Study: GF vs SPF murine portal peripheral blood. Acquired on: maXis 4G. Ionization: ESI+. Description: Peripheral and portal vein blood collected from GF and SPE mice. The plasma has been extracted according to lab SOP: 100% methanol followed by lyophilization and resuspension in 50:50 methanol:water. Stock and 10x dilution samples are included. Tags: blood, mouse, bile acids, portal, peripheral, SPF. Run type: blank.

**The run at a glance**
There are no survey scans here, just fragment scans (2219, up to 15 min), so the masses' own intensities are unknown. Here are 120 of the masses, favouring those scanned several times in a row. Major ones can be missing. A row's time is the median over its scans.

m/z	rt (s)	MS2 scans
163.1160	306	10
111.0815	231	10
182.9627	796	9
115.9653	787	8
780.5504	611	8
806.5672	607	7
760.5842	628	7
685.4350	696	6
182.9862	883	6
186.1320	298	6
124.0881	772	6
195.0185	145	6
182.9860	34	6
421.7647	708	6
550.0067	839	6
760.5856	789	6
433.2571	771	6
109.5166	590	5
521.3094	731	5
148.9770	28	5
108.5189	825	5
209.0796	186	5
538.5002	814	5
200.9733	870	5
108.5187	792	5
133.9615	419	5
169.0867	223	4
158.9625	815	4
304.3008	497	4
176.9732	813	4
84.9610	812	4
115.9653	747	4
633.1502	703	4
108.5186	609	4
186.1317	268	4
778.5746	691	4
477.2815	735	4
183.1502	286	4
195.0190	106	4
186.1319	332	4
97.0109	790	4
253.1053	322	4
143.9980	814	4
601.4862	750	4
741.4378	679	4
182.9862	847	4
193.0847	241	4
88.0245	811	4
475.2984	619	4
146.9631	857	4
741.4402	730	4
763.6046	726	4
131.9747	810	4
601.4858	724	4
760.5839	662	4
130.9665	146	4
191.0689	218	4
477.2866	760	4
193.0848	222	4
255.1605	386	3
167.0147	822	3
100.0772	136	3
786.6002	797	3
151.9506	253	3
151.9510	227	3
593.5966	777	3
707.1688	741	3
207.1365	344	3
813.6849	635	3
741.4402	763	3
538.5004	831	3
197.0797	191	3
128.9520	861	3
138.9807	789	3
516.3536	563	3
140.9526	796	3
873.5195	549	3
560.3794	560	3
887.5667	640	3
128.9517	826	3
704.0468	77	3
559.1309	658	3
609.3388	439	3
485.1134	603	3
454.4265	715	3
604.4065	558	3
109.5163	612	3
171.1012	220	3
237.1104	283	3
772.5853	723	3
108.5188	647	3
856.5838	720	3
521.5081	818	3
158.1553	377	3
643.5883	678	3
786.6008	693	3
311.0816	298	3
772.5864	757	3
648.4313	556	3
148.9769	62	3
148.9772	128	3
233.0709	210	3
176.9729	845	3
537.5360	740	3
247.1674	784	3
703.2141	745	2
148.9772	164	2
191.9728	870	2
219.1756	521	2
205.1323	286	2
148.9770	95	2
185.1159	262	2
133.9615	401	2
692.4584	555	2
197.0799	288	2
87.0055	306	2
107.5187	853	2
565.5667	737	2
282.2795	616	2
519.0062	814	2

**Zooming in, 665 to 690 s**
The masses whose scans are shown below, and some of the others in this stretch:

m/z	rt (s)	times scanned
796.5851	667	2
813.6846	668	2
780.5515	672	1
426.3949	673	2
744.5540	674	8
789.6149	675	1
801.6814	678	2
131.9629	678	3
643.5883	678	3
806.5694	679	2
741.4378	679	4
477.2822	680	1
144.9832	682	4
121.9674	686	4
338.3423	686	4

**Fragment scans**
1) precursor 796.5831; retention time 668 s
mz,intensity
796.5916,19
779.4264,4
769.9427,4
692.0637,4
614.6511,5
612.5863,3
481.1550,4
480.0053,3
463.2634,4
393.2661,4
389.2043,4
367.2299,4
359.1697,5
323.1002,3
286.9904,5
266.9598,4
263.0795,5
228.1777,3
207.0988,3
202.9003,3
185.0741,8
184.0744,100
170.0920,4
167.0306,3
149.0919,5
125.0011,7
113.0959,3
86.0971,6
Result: Composition C45H83NO8P+; not identified further.

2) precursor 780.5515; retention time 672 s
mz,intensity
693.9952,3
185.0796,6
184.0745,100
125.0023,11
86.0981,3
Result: Level 3: PC 36:5 | C44H78NO8P | [M+H]+.

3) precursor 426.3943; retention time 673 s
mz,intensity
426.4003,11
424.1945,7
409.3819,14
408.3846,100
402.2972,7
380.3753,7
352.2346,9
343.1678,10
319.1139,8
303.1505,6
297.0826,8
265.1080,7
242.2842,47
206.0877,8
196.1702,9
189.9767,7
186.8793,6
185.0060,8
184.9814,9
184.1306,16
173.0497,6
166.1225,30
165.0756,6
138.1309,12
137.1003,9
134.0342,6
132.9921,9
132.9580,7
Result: Precursor loses H2O to 408.3846. Composition C26H52NO3+; not identified further.

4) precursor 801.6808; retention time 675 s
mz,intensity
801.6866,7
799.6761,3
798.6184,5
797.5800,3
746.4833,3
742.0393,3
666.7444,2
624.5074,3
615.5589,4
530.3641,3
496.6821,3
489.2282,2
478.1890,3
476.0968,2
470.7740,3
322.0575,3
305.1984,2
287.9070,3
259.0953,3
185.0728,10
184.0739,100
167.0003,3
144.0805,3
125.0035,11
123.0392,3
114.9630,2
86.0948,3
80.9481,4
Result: [M+H]+ of SM 41:1;O2, C46H93N2O6P (rule-based lipid annotation).

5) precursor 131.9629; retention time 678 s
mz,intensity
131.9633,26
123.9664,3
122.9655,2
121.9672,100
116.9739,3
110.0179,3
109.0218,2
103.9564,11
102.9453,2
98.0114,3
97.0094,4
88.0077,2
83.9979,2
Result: Reads as inorganic or metal-containing ion.

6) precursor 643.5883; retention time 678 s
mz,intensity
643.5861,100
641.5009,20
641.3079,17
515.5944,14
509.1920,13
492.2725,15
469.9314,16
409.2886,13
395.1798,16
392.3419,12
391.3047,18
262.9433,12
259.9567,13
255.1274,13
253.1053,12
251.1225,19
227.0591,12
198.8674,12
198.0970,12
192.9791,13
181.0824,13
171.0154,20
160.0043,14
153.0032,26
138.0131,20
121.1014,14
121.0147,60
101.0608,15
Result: Not annotated.

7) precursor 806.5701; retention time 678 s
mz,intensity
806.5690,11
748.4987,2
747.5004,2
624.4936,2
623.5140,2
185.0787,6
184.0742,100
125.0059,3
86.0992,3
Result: Ion C46H81NO8P+, likely [M+H]+ of C46H80NO8P; structure open. Likely class: Glycerophospholipids.

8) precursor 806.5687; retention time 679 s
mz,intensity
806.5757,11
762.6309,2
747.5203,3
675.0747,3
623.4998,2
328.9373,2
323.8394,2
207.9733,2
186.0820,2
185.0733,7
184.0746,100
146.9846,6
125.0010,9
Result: Ion C46H81NO8P+, likely [M+H]+ of C46H80NO8P; structure open.

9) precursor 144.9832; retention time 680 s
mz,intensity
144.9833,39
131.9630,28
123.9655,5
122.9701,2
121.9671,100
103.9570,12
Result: Reads as chromium adduct ion (CrC2H7NO3+). A better scan would help confirm this.

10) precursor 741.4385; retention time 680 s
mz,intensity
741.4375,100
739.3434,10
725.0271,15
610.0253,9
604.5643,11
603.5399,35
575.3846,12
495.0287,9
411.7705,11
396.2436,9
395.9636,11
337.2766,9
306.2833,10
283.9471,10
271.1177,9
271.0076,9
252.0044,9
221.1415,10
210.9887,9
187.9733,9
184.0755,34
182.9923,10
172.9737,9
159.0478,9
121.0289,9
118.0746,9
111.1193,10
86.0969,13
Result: No annotation.

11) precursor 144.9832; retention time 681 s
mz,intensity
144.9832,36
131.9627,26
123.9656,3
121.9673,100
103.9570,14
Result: Reads as chromium adduct ion (CrC2H7NO3+). A better scan would help confirm this.

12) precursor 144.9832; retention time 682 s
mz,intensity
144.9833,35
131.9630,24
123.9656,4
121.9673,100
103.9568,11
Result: Reads as chromium adduct ion (CrC2H7NO3+). A better scan would help confirm this.

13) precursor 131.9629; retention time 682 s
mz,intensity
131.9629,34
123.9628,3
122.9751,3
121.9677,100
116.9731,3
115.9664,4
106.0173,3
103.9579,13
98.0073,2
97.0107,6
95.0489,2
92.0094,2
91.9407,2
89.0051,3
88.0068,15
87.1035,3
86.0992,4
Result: Reads as inorganic or metal-containing ion.

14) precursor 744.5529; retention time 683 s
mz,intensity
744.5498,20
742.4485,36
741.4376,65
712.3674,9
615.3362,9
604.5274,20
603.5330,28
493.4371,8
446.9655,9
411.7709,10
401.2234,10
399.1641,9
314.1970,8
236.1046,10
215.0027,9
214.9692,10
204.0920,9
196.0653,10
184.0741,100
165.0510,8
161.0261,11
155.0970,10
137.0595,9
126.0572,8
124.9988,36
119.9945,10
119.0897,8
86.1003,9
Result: Tentative composition C41H79NO8P+. Likely class: Glycerophospholipids.

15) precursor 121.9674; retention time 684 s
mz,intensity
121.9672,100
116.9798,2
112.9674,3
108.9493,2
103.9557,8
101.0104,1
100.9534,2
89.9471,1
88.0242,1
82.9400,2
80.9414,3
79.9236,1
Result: Reads as inorganic or metal-containing ion.

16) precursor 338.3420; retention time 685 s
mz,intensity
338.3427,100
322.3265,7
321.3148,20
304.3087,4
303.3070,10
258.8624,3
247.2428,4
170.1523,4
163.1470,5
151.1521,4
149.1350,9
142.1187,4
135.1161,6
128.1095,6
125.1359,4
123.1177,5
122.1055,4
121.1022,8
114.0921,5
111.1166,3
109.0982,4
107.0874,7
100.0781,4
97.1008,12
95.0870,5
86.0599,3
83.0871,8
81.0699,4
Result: Precursor loses H2O + NH3 to 303.3070. Composition C22H44NO+; not identified further.

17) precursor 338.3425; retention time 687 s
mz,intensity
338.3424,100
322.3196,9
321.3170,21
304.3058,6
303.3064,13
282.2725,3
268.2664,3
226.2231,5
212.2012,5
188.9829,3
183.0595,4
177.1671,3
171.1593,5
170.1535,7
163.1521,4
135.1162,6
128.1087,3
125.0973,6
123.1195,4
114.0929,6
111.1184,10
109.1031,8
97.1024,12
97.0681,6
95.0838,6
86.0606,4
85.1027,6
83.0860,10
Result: Precursor loses NH3 to 321.3170, H2O + NH3 to 303.3064. Likely the lipid FA 22:1 amide (C22H43NO, [M+H]+).

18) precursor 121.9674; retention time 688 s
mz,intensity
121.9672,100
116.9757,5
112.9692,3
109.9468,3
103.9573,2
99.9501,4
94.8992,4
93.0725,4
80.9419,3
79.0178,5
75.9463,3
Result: Reads as inorganic or metal-containing ion.

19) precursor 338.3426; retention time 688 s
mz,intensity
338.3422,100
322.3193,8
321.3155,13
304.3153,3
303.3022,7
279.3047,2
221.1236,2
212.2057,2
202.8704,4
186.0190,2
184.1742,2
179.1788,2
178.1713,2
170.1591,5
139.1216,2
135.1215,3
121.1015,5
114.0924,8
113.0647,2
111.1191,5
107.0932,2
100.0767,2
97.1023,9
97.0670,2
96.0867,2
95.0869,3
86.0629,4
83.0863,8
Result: Likely the lipid FA 22:1 amide (C22H43NO, [M+H]+).

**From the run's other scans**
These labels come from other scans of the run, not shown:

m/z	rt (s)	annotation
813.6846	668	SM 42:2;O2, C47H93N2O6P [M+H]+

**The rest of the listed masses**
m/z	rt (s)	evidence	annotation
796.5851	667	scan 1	C45H83NO8P+
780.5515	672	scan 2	PC 36:5, C44H78NO8P [M+H]+
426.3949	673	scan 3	probably C26H52NO3+
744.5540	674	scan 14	tentatively C41H79NO8P+
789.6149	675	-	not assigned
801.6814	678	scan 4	SM 41:1;O2, C46H93N2O6P [M+H]+
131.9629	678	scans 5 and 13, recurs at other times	probably an inorganic or metal-containing ion (perhaps background, or a peak's tail)
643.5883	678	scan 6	not assigned
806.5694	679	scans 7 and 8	probably C46H80NO8P [M+H]+
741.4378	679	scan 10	not assigned
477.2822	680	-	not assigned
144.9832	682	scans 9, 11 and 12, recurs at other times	probably a chromium adduct ion (perhaps background, or a peak's tail)
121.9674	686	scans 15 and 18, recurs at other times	probably an inorganic or metal-containing ion (perhaps background, or a peak's tail)
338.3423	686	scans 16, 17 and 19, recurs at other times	likely FA 22:1 amide, C22H43NO [M+H]+, usually a lab contaminant (perhaps background, or a peak's tail)